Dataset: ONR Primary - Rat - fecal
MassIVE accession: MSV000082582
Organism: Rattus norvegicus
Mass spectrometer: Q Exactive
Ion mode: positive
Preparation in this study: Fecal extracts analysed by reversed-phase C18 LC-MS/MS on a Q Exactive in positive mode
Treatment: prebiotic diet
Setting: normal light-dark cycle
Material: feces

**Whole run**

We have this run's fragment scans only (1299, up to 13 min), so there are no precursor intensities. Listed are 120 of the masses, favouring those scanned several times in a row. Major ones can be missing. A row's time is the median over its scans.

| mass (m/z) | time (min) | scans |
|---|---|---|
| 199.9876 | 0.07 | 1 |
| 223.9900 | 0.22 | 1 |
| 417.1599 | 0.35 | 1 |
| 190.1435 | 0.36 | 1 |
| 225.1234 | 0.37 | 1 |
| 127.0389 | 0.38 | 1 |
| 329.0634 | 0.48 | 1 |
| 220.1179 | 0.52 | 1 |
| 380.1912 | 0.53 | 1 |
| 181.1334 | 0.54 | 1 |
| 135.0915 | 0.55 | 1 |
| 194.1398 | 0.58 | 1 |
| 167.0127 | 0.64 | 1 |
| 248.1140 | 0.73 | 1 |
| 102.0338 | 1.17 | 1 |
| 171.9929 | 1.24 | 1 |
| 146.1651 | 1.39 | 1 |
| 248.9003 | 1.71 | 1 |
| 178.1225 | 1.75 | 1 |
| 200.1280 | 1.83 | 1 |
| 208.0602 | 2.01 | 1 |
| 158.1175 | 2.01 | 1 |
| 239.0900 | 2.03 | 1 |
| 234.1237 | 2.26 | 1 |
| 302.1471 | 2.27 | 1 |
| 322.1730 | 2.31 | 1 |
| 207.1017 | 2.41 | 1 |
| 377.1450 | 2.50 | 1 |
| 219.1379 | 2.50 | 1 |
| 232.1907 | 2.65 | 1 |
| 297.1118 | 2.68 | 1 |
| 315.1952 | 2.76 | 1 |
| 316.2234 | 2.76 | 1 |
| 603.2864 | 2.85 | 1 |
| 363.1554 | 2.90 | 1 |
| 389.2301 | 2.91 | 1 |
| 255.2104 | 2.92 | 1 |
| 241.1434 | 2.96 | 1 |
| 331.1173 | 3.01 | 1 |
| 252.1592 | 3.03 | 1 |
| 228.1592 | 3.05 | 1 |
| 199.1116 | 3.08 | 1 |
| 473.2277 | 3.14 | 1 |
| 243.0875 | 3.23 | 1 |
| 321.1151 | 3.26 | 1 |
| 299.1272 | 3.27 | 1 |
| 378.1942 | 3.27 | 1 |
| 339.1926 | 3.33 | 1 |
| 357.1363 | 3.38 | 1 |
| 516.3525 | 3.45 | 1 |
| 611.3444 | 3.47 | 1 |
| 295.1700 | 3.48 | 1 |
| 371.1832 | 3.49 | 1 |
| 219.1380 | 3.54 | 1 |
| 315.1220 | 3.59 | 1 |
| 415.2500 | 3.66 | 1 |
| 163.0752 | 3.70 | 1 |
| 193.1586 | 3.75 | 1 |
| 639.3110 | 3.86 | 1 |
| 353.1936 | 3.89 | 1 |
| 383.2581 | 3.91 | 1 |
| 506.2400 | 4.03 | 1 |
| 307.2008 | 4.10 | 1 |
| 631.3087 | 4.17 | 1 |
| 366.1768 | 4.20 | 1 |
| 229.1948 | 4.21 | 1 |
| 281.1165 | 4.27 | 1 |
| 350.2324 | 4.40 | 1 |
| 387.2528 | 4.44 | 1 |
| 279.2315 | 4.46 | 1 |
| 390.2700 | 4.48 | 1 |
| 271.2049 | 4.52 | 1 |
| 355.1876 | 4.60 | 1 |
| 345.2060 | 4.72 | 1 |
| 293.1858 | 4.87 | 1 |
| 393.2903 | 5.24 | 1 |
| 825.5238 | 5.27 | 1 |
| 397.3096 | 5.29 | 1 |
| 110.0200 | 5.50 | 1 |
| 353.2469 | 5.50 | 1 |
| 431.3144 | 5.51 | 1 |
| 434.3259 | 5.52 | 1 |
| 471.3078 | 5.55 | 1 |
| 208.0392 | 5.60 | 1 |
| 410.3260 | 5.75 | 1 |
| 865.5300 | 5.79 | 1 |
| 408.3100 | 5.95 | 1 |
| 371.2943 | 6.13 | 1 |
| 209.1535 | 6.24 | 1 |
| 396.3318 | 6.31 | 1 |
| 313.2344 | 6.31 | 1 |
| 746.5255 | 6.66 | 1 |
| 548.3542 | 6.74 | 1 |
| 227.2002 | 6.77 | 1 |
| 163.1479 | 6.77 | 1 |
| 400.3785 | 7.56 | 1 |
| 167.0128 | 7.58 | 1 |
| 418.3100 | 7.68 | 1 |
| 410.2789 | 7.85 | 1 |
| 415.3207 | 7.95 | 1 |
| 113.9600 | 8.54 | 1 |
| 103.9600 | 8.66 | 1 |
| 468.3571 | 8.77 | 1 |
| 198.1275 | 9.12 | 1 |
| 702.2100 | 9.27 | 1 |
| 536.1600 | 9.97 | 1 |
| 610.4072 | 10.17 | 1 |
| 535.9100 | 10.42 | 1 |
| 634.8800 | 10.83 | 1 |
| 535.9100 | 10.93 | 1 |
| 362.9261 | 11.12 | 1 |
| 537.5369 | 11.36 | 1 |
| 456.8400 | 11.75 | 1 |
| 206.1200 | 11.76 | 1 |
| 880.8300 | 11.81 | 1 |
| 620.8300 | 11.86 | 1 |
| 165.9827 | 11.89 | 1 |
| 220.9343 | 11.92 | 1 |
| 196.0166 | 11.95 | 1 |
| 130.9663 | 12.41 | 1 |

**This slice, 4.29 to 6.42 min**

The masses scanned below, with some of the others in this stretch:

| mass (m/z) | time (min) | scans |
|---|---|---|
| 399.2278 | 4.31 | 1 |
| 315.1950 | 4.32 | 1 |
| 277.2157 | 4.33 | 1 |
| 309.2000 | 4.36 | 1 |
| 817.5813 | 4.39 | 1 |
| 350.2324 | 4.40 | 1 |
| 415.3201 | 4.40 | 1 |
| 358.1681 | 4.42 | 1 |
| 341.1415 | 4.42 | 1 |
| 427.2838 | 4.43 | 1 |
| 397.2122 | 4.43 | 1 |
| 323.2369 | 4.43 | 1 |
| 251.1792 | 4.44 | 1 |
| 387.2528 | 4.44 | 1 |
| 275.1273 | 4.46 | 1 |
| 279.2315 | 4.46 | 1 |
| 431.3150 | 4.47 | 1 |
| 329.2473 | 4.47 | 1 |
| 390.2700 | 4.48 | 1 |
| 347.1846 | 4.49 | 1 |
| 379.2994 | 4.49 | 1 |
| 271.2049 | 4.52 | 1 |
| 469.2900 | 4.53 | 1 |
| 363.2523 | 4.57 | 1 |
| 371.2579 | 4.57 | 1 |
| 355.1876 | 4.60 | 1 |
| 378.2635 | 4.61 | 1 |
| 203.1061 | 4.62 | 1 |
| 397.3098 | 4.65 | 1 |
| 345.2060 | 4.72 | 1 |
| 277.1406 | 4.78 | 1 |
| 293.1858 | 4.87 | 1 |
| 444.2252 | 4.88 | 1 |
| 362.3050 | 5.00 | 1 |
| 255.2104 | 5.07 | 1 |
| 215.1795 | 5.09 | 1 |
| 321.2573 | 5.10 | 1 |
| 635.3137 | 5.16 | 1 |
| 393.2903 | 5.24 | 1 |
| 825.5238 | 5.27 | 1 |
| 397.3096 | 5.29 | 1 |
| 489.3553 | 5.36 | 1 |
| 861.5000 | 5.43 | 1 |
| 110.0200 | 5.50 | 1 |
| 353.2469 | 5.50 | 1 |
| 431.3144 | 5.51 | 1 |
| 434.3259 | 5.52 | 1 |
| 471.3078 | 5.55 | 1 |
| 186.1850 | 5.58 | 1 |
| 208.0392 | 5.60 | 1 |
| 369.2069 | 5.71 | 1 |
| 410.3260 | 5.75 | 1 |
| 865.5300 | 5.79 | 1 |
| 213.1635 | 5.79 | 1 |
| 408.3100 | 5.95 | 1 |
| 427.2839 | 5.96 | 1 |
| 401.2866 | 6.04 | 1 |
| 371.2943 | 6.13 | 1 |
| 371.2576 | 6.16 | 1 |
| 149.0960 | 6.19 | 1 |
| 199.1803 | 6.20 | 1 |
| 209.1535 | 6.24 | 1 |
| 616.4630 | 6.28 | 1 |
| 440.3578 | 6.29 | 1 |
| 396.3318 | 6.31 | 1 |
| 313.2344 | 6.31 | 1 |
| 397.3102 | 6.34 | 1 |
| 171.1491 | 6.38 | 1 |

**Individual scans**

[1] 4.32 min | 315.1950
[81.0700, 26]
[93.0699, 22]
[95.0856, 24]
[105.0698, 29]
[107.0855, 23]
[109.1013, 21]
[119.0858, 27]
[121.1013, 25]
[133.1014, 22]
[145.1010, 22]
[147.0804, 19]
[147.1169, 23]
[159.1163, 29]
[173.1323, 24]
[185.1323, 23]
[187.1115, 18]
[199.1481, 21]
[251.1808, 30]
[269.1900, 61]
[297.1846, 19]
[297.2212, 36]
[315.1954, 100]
Ion formula C20H27O3+; adduct and structure open. (p = 1.00).
Structure candidates for C20H28O4 [M+H-H2O]+, most likely first: CC(C)c1ccc2c(c1)C(OO)CC1C(C)(C(=O)O)CCCC21C: 0.07; 9-Hydroxy-15-oxokaur-16-en-19-oic acid, C=C1C(=O)C23CCC4C(C)(C(=O)O)CCCC4(C)C2(O)CCC1C3: 0.05; CC(C)(O)c1ccc2c(c1)C(O)CC1C(C)(C(=O)O)CCCC21C: 0.04; something else: 0.84
Peak formulas, by exact mass: 315.1954 C20H27O3+ (precursor); 297.1846 C20H25O2+ (loss of H2O); 269.1900 C19H25O+ (loss of CH2O2); 199.1481 C15H19+ (loss of C5H8O3); 187.1115 C13H15O+ (loss of C7H12O2); 185.1323 C14H17+ (loss of C6H10O3); 173.1323 C13H17+ (loss of C7H10O3); 159.1163 C12H15+ (loss of C8H12O3); 147.1169 C11H15+ (loss of C9H12O3); 147.0804 C10H11O+ (loss of C10H16O2); 145.1010 C11H13+ (loss of C9H14O3); 133.1014 C10H13+ (loss of C10H14O3); 121.1013 C9H13+ (loss of C11H14O3); 119.0858 C9H11+ (loss of C11H16O3); 109.1013 C8H13+; 107.0855 C8H11+; 105.0698 C8H9+; 95.0856 C7H11+; 93.0699 C7H9+; 81.0700 C6H9+

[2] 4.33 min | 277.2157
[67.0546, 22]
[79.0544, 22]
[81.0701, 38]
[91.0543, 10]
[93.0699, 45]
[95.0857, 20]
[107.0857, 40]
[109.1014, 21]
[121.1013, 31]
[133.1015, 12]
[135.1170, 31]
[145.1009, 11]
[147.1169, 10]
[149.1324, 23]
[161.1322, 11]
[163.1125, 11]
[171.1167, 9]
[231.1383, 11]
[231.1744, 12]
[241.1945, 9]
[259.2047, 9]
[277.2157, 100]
Ion formula C18H29O2+; adduct and structure open. (p = 1.00).
Peak formulas, by exact mass: 277.2157 C18H29O2+ (precursor); 259.2047 C18H27O+ (loss of H2O); 241.1945 C18H25+ (loss of 2 H2O); 231.1744 C16H23O+ (loss of C2H6O); 163.1125 C11H15O+ (loss of C7H14O); 161.1322 C12H17+ (loss of C6H12O2); 149.1324 C11H17+ (loss of C7H12O2); 147.1169 C11H15+ (loss of C7H14O2); 145.1009 C11H13+ (loss of C7H16O2); 135.1170 C10H15+ (loss of C8H14O2); 133.1015 C10H13+ (loss of C8H16O2); 121.1013 C9H13+ (loss of C9H16O2); 109.1014 C8H13+ (loss of C10H16O2); 107.0857 C8H11+ (loss of C10H18O2); 95.0857 C7H11+ (loss of C11H18O2); 93.0699 C7H9+ (loss of C11H20O2); 91.0543 C7H7+ (loss of C11H22O2); 81.0701 C6H9+ (loss of C12H20O2); 79.0544 C6H7+ (loss of C12H22O2); 67.0546 C5H7+

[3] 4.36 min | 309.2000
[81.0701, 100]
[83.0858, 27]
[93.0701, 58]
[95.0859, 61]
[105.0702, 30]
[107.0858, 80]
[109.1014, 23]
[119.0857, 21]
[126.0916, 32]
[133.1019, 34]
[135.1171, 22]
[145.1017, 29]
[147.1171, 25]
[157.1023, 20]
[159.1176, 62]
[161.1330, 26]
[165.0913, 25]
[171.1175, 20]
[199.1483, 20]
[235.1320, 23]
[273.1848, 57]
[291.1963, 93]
Small ions: 161.1330 C12H17+, 147.1171 C11H15+, 145.1017 C11H13+, 135.1171 C10H15+, 126.0916 C7H12NO+, 119.0857 C9H11+, 109.1014 C8H13+, 107.0858 C8H11+, 105.0702 C8H9+, 95.0859 C7H11+, 93.0701 C7H9+, 83.0858 C6H11+, 81.0701 C6H9+. No confident formula. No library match.

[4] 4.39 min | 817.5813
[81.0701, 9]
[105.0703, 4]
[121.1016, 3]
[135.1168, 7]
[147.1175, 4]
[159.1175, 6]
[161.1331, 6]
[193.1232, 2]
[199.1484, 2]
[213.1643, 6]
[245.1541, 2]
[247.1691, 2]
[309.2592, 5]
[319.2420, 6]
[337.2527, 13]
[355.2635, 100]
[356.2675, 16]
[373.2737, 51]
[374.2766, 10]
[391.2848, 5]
Ion formula C48H81O10+; adduct and structure open. (p = 1.00). Class: Steroids and steroid derivatives.
Peak formulas, by exact mass: 391.2848 C24H39O4+; 373.2737 C24H37O3+; 355.2635 C24H35O2+; 337.2527 C24H33O+; 319.2420 C24H31+; 213.1643 C16H21+; 161.1331 C12H17+; 159.1175 C12H15+; 147.1175 C11H15+; 135.1168 C10H15+; 105.0703 C8H9+; 81.0701 C6H9+

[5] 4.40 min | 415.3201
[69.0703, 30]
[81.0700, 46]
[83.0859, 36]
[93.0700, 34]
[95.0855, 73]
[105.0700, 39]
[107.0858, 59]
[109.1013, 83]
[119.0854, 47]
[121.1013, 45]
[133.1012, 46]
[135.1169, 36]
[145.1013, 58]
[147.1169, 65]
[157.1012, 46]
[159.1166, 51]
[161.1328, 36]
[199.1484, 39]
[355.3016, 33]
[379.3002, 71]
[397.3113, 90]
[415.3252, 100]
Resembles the [M+H-H2O]+ spectrum of cholestan-6-oxo-3,5-diol (LMST01010126) (CC(C)CCCC(C)C1CCC2C3CC(=O)C4(O)CC(O)CCC4(C)C3CCC12C, m/z 401.3414); the precursor differs by +O -H2. (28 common, 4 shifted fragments) Ion formula C27H43O3+. Suggests CH2 oxidized to a carbonyl. The scaffold is a hypothesis.
Peak formulas, by exact mass: 415.3252 C27H43O3+ (precursor); 397.3113 C27H41O2+ (loss of H2O); 379.3002 C27H39O+ (loss of 2 H2O); 199.1484 C15H19+; 161.1328 C12H17+; 159.1166 C12H15+; 157.1012 C12H13+; 147.1169 C11H15+; 145.1013 C11H13+; 135.1169 C10H15+; 133.1012 C10H13+; 121.1013 C9H13+; 119.0854 C9H11+; 109.1013 C8H13+; 107.0858 C8H11+; 105.0700 C8H9+; 95.0855 C7H11+; 93.0700 C7H9+; 83.0859 C6H11+; 81.0700 C6H9+; 69.0703 C5H9+

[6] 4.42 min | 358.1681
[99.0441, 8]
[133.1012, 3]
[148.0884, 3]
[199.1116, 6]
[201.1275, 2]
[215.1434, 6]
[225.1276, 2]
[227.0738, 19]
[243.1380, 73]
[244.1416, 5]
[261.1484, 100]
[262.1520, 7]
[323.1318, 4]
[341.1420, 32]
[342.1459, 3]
Ion formula C17H28NO5S+; adduct and structure open. (p = 0.97).
Peak formulas, by exact mass: 341.1420 C17H25O5S+ (loss of NH3); 261.1484 C16H21O3+; 243.1380 C16H19O2+; 227.0738 C11H15O3S+ (loss of C6H13NO2); 215.1434 C15H19O+; 199.1116 C14H15O+; 99.0441 C5H7O2+

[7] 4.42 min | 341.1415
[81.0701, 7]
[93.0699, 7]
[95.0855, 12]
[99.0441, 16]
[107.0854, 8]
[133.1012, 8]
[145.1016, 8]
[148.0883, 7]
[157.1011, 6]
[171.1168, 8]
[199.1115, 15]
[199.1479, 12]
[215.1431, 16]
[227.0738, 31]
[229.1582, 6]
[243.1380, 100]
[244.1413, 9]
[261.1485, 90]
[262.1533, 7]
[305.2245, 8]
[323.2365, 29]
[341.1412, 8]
Ion formula C17H25O5S+; adduct and structure open. This ion alone may not settle the call. (p = 0.94).
Peak formulas, by exact mass: 341.1412 C17H25O5S+ (precursor); 261.1485 C16H21O3+ (loss of CH4O2S); 243.1380 C16H19O2+; 229.1582 C16H21O+ (loss of CH4O4S); 227.0738 C11H15O3S+ (loss of C6H10O2); 215.1431 C15H19O+ (loss of C2H6O4S); 199.1479 C15H19+ (loss of C2H6O5S); 199.1115 C14H15O+; 171.1168 C13H15+ (loss of C4H10O5S); 157.1011 C12H13+ (loss of C5H12O5S); 145.1016 C11H13+ (loss of C6H12O5S); 133.1012 C10H13+; 107.0854 C8H11+; 99.0441 C5H7O2+; 95.0855 C7H11+; 93.0699 C7H9+; 81.0701 C6H9+

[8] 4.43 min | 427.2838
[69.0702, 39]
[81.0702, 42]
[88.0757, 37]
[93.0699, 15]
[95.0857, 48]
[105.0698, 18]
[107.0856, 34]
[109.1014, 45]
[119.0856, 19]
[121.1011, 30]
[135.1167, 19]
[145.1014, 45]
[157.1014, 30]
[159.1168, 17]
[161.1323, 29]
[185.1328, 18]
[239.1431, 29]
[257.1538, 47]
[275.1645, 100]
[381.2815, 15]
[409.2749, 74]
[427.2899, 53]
Ion formula C27H39O4+; adduct and structure open. (p = 0.97).
Peak formulas, by exact mass: 409.2749 C27H37O3+ (loss of H2O); 275.1645 C17H23O3+ (loss of C10H16O); 257.1538 C17H21O2+ (loss of C10H18O2); 239.1431 C17H19O+ (loss of C10H20O3); 185.1328 C14H17+; 161.1323 C12H17+; 159.1168 C12H15+; 157.1014 C12H13+; 145.1014 C11H13+; 135.1167 C10H15+; 121.1011 C9H13+; 119.0856 C9H11+; 109.1014 C8H13+; 107.0856 C8H11+; 105.0698 C8H9+; 95.0857 C7H11+; 93.0699 C7H9+; 81.0702 C6H9+; 69.0702 C5H9+

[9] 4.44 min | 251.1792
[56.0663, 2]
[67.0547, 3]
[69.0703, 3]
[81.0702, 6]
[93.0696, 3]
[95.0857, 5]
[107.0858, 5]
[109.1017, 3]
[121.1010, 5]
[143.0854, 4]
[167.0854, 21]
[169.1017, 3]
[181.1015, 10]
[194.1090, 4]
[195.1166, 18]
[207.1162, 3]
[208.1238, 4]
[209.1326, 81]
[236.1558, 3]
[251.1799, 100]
Ion formula C19H23+; adduct and structure open. (p = 0.99).
Peak formulas, by exact mass: 251.1799 C19H23+ (precursor); 209.1326 C16H17+ (loss of C3H6); 195.1166 C15H15+ (loss of C4H8); 181.1015 C14H13+ (loss of C5H10); 167.0854 C13H11+ (loss of C6H12); 143.0854 C11H11+ (loss of C8H12); 121.1010 C9H13+ (loss of C10H10); 107.0858 C8H11+ (loss of C11H12); 95.0857 C7H11+ (loss of C12H12); 81.0702 C6H9+ (loss of C13H14); 67.0547 C5H7+ (loss of C14H16)

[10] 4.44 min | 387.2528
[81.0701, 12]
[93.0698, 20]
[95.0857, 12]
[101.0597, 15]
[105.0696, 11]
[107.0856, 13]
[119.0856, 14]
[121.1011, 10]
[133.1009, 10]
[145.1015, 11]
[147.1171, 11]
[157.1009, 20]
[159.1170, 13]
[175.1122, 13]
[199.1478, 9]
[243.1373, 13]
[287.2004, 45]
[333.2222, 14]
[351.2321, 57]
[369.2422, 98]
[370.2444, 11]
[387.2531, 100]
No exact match. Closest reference: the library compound, CC(CCC(=O)O)C1CCC2C3CC(=O)C4CC(O)CCC4(C)C3CCC12C ([M+H-H2O]+ 373.2737), shifted by +13.9793 (+O -H2). 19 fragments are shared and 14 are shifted. That gives C24H35O4+. The scaffold is a hypothesis.
Peak formulas, by exact mass: 387.2531 C24H35O4+ (precursor); 369.2422 C24H33O3+ (loss of H2O); 351.2321 C24H31O2+ (loss of 2 H2O); 333.2222 C24H29O+ (loss of 3 H2O); 243.1373 C16H19O2+ (loss of C8H16O2); 199.1478 C15H19+ (loss of C9H16O4); 175.1122 C12H15O+; 159.1170 C12H15+; 157.1009 C12H13+; 147.1171 C11H15+; 145.1015 C11H13+; 133.1009 C10H13+; 121.1011 C9H13+; 119.0856 C9H11+; 107.0856 C8H11+; 105.0696 C8H9+; 95.0857 C7H11+

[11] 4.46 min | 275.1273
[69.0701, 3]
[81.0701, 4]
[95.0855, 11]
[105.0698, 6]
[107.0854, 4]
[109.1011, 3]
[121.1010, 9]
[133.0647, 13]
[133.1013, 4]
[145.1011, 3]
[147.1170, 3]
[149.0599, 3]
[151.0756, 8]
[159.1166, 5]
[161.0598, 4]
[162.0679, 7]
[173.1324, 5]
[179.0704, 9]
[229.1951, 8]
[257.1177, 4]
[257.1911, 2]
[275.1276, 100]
Ion formula C16H19O4+; adduct and structure open. (p = 1.00).
Peak formulas, by exact mass: 275.1276 C16H19O4+ (precursor); 257.1177 C16H17O3+ (loss of H2O); 179.0704 C10H11O3+ (loss of C6H8O); 173.1324 C13H17+ (loss of C3H2O4); 162.0679 C10H10O2+•; 161.0598 C10H9O2+ (loss of C6H10O2); 159.1166 C12H15+ (loss of C4H4O4); 151.0756 C9H11O2+ (loss of C7H8O2); 149.0599 C9H9O2+ (loss of C7H10O2); 147.1170 C11H15+ (loss of C5H4O4); 145.1011 C11H13+ (loss of C5H6O4); 133.1013 C10H13+ (loss of C6H6O4); 133.0647 C9H9O+ (loss of C7H10O3); 121.1010 C9H13+ (loss of C7H6O4); 109.1011 C8H13+ (loss of C8H6O4); 107.0854 C8H11+ (loss of C8H8O4); 105.0698 C8H9+ (loss of C8H10O4); 95.0855 C7H11+ (loss of C9H8O4); 81.0701 C6H9+ (loss of C10H10O4); 69.0701 C5H9+

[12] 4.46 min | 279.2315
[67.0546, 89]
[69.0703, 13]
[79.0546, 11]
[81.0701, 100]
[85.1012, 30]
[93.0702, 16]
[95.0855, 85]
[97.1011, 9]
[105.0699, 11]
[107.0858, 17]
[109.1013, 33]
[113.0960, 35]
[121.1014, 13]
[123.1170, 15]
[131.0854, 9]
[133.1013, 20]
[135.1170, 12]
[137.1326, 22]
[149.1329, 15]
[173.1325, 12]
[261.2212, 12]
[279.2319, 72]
Ion formula C18H31O2+; adduct and structure open. (p = 1.00). Class: Fatty Acyls.
Peak formulas, by exact mass: 279.2319 C18H31O2+ (precursor); 261.2212 C18H29O+ (loss of H2O); 149.1329 C11H17+ (loss of C7H14O2); 137.1326 C10H17+ (loss of C8H14O2); 135.1170 C10H15+ (loss of C8H16O2); 133.1013 C10H13+ (loss of C8H18O2); 131.0854 C10H11+; 123.1170 C9H15+ (loss of C9H16O2); 121.1014 C9H13+ (loss of C9H18O2); 113.0960 C7H13O+ (loss of C11H18O); 109.1013 C8H13+ (loss of C10H18O2); 107.0858 C8H11+ (loss of C10H20O2); 105.0699 C8H9+ (loss of C10H22O2); 97.1011 C7H13+ (loss of C11H18O2); 95.0855 C7H11+ (loss of C11H20O2); 93.0702 C7H9+ (loss of C11H22O2); 85.1012 C6H13+ (loss of C12H18O2); 81.0701 C6H9+ (loss of C12H22O2); 79.0546 C6H7+; 69.0703 C5H9+; 67.0546 C5H7+

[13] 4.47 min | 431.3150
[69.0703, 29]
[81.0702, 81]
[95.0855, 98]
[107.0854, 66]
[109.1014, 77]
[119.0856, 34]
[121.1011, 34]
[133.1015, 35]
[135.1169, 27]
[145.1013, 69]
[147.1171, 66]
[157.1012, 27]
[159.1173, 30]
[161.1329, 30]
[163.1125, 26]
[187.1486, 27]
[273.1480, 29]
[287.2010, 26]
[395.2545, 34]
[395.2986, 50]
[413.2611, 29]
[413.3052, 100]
Ion formula C27H43O4+; adduct and structure open. (p = 1.00).
Peak formulas, by exact mass: 413.3052 C27H41O3+ (loss of H2O); 287.2010 C19H27O2+ (loss of C8H16O2); 273.1480 C17H21O3+ (loss of C10H22O); 187.1486 C14H19+; 163.1125 C11H15O+; 161.1329 C12H17+; 159.1173 C12H15+; 157.1012 C12H13+; 147.1171 C11H15+; 145.1013 C11H13+; 135.1169 C10H15+; 133.1015 C10H13+; 121.1011 C9H13+; 119.0856 C9H11+; 109.1014 C8H13+; 107.0854 C8H11+; 95.0855 C7H11+; 81.0702 C6H9+; 69.0703 C5H9+

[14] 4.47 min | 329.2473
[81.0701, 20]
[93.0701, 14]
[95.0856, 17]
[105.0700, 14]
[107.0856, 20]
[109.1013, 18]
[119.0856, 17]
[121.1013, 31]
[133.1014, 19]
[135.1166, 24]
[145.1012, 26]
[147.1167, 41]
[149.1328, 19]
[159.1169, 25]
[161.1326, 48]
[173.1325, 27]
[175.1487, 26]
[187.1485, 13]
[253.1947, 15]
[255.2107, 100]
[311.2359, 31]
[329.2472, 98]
Ion formula C22H33O2+; adduct and structure open. (p = 1.00). Class: Steroids and steroid derivatives.
Peak formulas, by exact mass: 329.2472 C22H33O2+ (precursor); 311.2359 C22H31O+ (loss of H2O); 255.2107 C19H27+ (loss of C3H6O2); 253.1947 C19H25+ (loss of C3H8O2); 187.1485 C14H19+ (loss of C8H14O2); 175.1487 C13H19+ (loss of C9H14O2); 173.1325 C13H17+ (loss of C9H16O2); 161.1326 C12H17+ (loss of C10H16O2); 159.1169 C12H15+ (loss of C10H18O2); 149.1328 C11H17+ (loss of C11H16O2); 147.1167 C11H15+ (loss of C11H18O2); 145.1012 C11H13+ (loss of C11H20O2); 135.1166 C10H15+ (loss of C12H18O2); 133.1014 C10H13+ (loss of C12H20O2); 121.1013 C9H13+; 119.0856 C9H11+; 109.1013 C8H13+; 107.0856 C8H11+; 105.0700 C8H9+; 95.0856 C7H11+; 93.0701 C7H9+; 81.0701 C6H9+

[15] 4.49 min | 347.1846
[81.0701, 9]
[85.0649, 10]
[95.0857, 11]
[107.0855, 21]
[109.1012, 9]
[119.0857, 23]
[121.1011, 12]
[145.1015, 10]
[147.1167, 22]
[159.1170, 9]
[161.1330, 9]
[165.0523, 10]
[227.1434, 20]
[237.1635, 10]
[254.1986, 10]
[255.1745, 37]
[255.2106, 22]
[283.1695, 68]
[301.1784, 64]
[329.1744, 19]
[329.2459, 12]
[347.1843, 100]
Ion formula C20H27O5+; adduct and structure open. (p = 0.99).
Peak formulas, by exact mass: 347.1843 C20H27O5+ (precursor); 329.1744 C20H25O4+ (loss of H2O); 283.1695 C19H23O2+ (loss of CH2O2 + H2O); 255.1745 C18H23O+ (loss of C2H4O4); 237.1635 C18H21+ (loss of C2H6O5); 227.1434 C16H19O+ (loss of C4H8O4); 161.1330 C12H17+ (loss of C8H10O5); 159.1170 C12H15+ (loss of C8H12O5); 147.1167 C11H15+; 145.1015 C11H13+; 121.1011 C9H13+; 119.0857 C9H11+; 109.1012 C8H13+; 107.0855 C8H11+; 95.0857 C7H11+; 85.0649 C5H9O+; 81.0701 C6H9+

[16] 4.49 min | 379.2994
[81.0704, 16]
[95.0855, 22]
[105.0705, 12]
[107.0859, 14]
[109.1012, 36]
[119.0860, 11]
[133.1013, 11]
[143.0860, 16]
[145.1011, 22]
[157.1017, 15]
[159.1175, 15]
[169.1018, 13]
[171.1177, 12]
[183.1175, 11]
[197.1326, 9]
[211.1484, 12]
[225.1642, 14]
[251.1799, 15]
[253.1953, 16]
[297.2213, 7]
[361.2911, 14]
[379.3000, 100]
Likely formula C27H42O3 ([M+H-2H2O]+, ion C27H39O+). (p = 0.77). Class: Steroids and steroid derivatives.
Peak formulas, by exact mass: 379.3000 C27H39O+ (precursor); 297.2213 C21H29O+ (loss of C6H10); 253.1953 C19H25+ (loss of C8H14O); 251.1799 C19H23+ (loss of C8H16O); 225.1642 C17H21+ (loss of C10H18O); 211.1484 C16H19+ (loss of C11H20O); 197.1326 C15H17+ (loss of C12H22O); 183.1175 C14H15+ (loss of C13H24O); 171.1177 C13H15+; 169.1018 C13H13+; 159.1175 C12H15+; 157.1017 C12H13+; 145.1011 C11H13+; 143.0860 C11H11+; 133.1013 C10H13+; 119.0860 C9H11+; 109.1012 C8H13+; 107.0859 C8H11+; 105.0705 C8H9+; 95.0855 C7H11+; 81.0704 C6H9+

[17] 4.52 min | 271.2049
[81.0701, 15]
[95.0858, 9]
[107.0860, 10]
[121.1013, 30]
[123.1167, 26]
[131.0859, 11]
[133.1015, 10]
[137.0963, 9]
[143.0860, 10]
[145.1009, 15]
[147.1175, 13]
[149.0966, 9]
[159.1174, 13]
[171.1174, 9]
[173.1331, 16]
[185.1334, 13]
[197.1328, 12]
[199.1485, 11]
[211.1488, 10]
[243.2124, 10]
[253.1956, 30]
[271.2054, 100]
Ion formula C19H27O+; adduct and structure open. (p = 1.00).
Peak formulas, by exact mass: 271.2054 C19H27O+ (precursor); 253.1956 C19H25+ (loss of H2O); 211.1488 C16H19+ (loss of C3H8O); 199.1485 C15H19+ (loss of C4H8O); 197.1328 C15H17+ (loss of C4H10O); 185.1334 C14H17+ (loss of C5H10O); 173.1331 C13H17+ (loss of C6H10O); 171.1174 C13H15+ (loss of C6H12O); 159.1174 C12H15+ (loss of C7H12O); 149.0966 C10H13O+ (loss of C9H14); 147.1175 C11H15+ (loss of C8H12O); 145.1009 C11H13+ (loss of C8H14O); 143.0860 C11H11+ (loss of C8H16O); 137.0963 C9H13O+ (loss of C10H14); 133.1015 C10H13+ (loss of C9H14O); 131.0859 C10H11+ (loss of C9H16O); 123.1167 C9H15+ (loss of C10H12O); 121.1013 C9H13+ (loss of C10H14O); 107.0860 C8H11+ (loss of C11H16O); 95.0858 C7H11+ (loss of C12H16O); 81.0701 C6H9+ (loss of C13H18O)

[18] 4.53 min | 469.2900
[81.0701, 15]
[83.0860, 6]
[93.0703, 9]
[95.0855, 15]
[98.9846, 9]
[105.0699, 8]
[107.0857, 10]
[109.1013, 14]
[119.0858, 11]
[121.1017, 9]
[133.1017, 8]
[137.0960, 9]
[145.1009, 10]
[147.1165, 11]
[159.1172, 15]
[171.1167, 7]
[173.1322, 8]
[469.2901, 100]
Likely formula C27H42O5 ([M+Na]+, ion C27H42NaO5+). (p = 0.87).
Peak formulas, by exact mass: 469.2901 C27H42NaO5+ (precursor); 173.1322 C13H17+; 171.1167 C13H15+; 159.1172 C12H15+; 147.1165 C11H15+; 145.1009 C11H13+; 137.0960 C9H13O+; 133.1017 C10H13+; 121.1017 C9H13+; 119.0858 C9H11+; 109.1013 C8H13+; 107.0857 C8H11+; 105.0699 C8H9+; 95.0855 C7H11+; 93.0703 C7H9+; 83.0860 C6H11+; 81.0701 C6H9+

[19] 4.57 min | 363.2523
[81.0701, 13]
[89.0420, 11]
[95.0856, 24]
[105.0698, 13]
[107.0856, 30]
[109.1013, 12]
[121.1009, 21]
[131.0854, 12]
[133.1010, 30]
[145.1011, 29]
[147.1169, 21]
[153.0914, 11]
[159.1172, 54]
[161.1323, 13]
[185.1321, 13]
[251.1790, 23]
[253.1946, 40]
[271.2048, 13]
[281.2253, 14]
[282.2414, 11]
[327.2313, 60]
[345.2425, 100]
Likely formula C22H34O4 ([M+H]+, ion C22H35O4+). (p = 0.82). Class: Steroids and steroid derivatives.
Structure candidates, most likely first: Dinorhyocholic acid, CC(C(=O)O)C1CCC2C3C(O)C(O)C4CC(O)CCC4(C)C3CCC12C as [M+H-H2O]+: 0.12; CC1C(=O)OC2CC3C4CCC5CC(O)C(O)CC5(C)C4CCC3(C)C21 as [M+H]+: 0.09; CC(C(=O)O)C1CCC2C3CCC4CC(O)CCC4(C)C3C(=O)CC12C as [M+H]+: 0.08; Dinoravicholic acid, CC(C(=O)O)C1C(O)CC2C3C(O)CC4CC(O)CCC4(C)C3CCC21C as [M+H-H2O]+: 0.07; something else: 0.64
Peak formulas, by exact mass: 345.2425 C22H33O3+ (loss of H2O); 327.2313 C22H31O2+ (loss of 2 H2O); 281.2253 C21H29+; 271.2048 C19H27O+ (loss of C3H8O3); 253.1946 C19H25+; 251.1790 C19H23+; 185.1321 C14H17+ (loss of C8H18O4); 161.1323 C12H17+; 159.1172 C12H15+; 153.0914 C9H13O2+; 147.1169 C11H15+; 145.1011 C11H13+; 133.1010 C10H13+; 131.0854 C10H11+; 121.1009 C9H13+; 109.1013 C8H13+; 107.0856 C8H11+; 105.0698 C8H9+; 95.0856 C7H11+; 81.0701 C6H9+

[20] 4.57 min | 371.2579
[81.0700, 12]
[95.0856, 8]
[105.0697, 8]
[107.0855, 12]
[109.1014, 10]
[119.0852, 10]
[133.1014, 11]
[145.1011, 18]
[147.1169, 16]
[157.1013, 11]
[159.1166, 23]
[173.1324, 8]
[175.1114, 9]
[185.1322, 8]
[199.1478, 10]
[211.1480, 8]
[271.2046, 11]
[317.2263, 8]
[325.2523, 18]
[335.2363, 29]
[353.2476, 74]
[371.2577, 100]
Ion formula C24H35O3+; adduct and structure open. (p = 1.00). Class: Steroids and steroid derivatives.
Peak formulas, by exact mass: 371.2577 C24H35O3+ (precursor); 353.2476 C24H33O2+ (loss of H2O); 335.2363 C24H31O+ (loss of 2 H2O); 325.2523 C23H33O+ (loss of CH2O2); 317.2263 C24H29+ (loss of 3 H2O); 211.1480 C16H19+ (loss of C8H16O3); 199.1478 C15H19+ (loss of C9H16O3); 185.1322 C14H17+ (loss of C10H18O3); 175.1114 C12H15O+ (loss of C12H20O2); 173.1324 C13H17+ (loss of C11H18O3); 159.1166 C12H15+; 157.1013 C12H13+; 147.1169 C11H15+; 145.1011 C11H13+; 133.1014 C10H13+; 119.0852 C9H11+; 109.1014 C8H13+; 107.0855 C8H11+; 105.0697 C8H9+; 95.0856 C7H11+; 81.0700 C6H9+

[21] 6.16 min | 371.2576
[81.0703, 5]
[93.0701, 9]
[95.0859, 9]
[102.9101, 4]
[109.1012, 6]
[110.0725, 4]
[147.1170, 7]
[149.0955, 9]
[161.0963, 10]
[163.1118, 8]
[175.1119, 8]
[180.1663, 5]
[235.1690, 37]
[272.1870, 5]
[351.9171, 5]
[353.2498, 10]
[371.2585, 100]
Ion formula C24H35O3+; adduct and structure open. (p = 0.99). Class: Steroids and steroid derivatives.
Peak formulas, by exact mass: 371.2585 C24H35O3+ (precursor); 235.1690 C15H23O2+ (loss of C9H12O); 175.1119 C12H15O+ (loss of C12H20O2); 163.1118 C11H15O+; 161.0963 C11H13O+; 149.0955 C10H13O+; 147.1170 C11H15+; 109.1012 C8H13+; 95.0859 C7H11+; 93.0701 C7H9+; 81.0703 C6H9+

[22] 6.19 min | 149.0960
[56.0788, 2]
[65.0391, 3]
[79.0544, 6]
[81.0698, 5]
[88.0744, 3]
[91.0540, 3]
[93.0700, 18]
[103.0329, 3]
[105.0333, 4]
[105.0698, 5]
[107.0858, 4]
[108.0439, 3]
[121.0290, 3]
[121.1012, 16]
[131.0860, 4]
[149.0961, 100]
Ion formula C10H13O+; adduct and structure open. (p = 1.00).
Peak formulas, by exact mass: 149.0961 C10H13O+ (precursor); 131.0860 C10H11+ (loss of H2O); 121.1012 C9H13+ (loss of CO); 107.0858 C8H11+ (loss of C2H2O); 105.0698 C8H9+ (loss of C2H4O); 105.0333 C7H5O+ (loss of C3H8); 93.0700 C7H9+ (loss of C3H4O); 91.0540 C7H7+ (loss of C3H6O); 81.0698 C6H9+ (loss of C4H4O); 79.0544 C6H7+ (loss of C4H6O); 65.0391 C5H5+ (loss of C5H8O)

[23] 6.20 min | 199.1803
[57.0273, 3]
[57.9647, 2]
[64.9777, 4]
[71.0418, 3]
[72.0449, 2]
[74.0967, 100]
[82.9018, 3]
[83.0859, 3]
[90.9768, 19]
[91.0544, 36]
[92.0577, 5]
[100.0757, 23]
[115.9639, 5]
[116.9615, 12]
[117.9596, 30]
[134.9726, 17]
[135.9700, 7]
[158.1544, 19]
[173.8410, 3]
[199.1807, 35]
Likely formula C11H22N2O ([M+H]+, ion C11H23N2O+). (p = 0.93). Class: Organic carbonic acids and derivatives.
Structure candidates for C11H22N2O [M+H]+, most likely first: 3-cyclohexyl-1,1-diethylurea, CCN(CC)C(=O)NC1CCCCC1: 0.38; something else: 0.62
Peak formulas, by exact mass: 199.1807 C11H23N2O+ (precursor); 158.1544 C9H20NO+ (loss of C2H3N); 100.0757 C5H10NO+ (loss of C6H13N); 91.0544 C7H7+; 74.0967 C4H12N+ (loss of C7H11NO)

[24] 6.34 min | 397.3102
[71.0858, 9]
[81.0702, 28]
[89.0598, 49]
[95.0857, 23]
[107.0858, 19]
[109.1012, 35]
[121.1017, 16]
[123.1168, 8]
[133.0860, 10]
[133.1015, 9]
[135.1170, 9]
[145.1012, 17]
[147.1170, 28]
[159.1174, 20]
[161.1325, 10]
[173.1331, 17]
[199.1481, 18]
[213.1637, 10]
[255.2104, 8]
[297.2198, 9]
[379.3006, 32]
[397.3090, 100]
Ion formula C27H41O2+; adduct and structure open. (p = 1.00). Class: Steroids and steroid derivatives.
Peak formulas, by exact mass: 397.3090 C27H41O2+ (precursor); 379.3006 C27H39O+ (loss of H2O); 255.2104 C19H27+ (loss of C8H14O2); 213.1637 C16H21+ (loss of C11H20O2); 199.1481 C15H19+ (loss of C12H22O2); 173.1331 C13H17+; 161.1325 C12H17+; 159.1174 C12H15+; 147.1170 C11H15+; 145.1012 C11H13+; 135.1170 C10H15+; 133.1015 C10H13+; 123.1168 C9H15+; 121.1017 C9H13+; 109.1012 C8H13+; 107.0858 C8H11+; 95.0857 C7H11+; 81.0702 C6H9+; 71.0858 C5H11+

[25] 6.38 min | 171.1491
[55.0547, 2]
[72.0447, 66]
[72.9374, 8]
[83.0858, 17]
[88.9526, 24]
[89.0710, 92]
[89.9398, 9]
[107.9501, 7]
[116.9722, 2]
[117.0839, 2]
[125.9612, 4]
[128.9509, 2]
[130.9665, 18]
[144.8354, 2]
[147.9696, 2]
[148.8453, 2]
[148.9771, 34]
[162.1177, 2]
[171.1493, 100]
Ion formula C9H19N2O+; adduct and structure open. (p = 0.96).
Structure candidates for C9H18N2O [M+H]+, most likely first: 3-Cyclohexyl-1,1-dimethylurea, CN(C)C(=O)NC1CCCCC1: 0.37; something else: 0.63
Peak formulas, by exact mass: 171.1493 C9H19N2O+ (precursor); 89.0710 C3H9N2O+ (loss of C6H10); 83.0858 C6H11+ (loss of C3H8N2O); 72.0447 C3H6NO+ (loss of C6H13N)

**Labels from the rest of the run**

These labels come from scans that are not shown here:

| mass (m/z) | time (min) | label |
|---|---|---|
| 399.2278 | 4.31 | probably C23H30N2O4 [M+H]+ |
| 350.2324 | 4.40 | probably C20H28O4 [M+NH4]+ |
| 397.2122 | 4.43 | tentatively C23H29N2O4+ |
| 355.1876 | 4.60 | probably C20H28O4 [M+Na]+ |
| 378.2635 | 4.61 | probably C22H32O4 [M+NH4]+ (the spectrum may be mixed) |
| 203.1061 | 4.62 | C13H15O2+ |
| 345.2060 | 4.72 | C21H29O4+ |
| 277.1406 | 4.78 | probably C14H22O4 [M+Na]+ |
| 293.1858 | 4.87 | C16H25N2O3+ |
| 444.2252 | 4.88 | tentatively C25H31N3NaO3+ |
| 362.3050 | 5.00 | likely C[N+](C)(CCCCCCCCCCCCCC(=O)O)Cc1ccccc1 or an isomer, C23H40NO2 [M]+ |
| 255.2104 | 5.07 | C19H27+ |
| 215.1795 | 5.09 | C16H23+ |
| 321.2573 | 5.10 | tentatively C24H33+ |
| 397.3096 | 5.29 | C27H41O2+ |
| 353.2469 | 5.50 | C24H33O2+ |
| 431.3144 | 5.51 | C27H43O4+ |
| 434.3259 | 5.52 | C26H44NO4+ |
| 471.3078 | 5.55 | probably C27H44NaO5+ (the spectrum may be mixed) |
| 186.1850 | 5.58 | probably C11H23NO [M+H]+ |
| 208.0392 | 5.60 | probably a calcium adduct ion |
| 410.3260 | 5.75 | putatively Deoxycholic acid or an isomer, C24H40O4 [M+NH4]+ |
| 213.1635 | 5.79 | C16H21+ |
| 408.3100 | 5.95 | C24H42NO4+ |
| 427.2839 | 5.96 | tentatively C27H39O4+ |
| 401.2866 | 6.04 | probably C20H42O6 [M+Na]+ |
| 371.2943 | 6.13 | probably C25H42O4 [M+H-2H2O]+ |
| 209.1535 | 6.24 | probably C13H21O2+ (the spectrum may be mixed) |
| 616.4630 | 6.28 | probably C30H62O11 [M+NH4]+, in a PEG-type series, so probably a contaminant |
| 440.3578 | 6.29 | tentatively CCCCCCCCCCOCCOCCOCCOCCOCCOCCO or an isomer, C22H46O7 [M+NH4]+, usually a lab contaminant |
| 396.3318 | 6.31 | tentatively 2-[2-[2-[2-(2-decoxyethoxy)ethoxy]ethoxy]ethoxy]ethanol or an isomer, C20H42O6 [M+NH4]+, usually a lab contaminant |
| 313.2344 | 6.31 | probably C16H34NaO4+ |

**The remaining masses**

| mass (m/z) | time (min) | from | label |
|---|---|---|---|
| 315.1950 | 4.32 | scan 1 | C20H27O3+ |
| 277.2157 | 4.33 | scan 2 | C18H29O2+ |
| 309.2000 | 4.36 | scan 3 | no label |
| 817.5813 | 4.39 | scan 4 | C48H81O10+ |
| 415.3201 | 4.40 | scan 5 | C27H43O3+ |
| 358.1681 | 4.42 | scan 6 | C17H28NO5S+ |
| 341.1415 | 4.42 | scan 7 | probably C17H25O5S+ |
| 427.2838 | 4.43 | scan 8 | C27H39O4+ |
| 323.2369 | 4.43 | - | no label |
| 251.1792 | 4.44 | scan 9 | C19H23+ |
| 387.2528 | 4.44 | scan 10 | C24H35O4+ |
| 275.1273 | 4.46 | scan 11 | C16H19O4+ |
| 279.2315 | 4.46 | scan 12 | C18H31O2+ |
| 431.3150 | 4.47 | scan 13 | C27H43O4+ |
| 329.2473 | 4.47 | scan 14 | C22H33O2+ |
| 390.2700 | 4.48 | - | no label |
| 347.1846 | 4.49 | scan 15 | C20H27O5+ |
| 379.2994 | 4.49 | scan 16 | probably C27H42O3 [M+H-2H2O]+ |
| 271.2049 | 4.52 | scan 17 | C19H27O+ |
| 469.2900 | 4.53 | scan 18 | probably C27H42O5 [M+Na]+ |
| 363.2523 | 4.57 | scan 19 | probably C22H34O4 [M+H]+ |
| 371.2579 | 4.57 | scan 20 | C24H35O3+ |
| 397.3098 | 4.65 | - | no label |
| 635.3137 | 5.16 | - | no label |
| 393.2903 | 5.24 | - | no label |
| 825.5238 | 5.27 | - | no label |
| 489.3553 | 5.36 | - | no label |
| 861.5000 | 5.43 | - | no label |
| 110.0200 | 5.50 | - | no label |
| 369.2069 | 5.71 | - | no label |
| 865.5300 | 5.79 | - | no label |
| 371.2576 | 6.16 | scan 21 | C24H35O3+ |
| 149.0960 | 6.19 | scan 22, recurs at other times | C10H13O+ (perhaps background, or a peak's tail) |
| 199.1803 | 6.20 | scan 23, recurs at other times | probably C11H22N2O [M+H]+ (perhaps background, or a peak's tail) |
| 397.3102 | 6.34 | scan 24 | C27H41O2+ |
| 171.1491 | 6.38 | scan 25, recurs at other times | C9H19N2O+ (perhaps background, or a peak's tail) |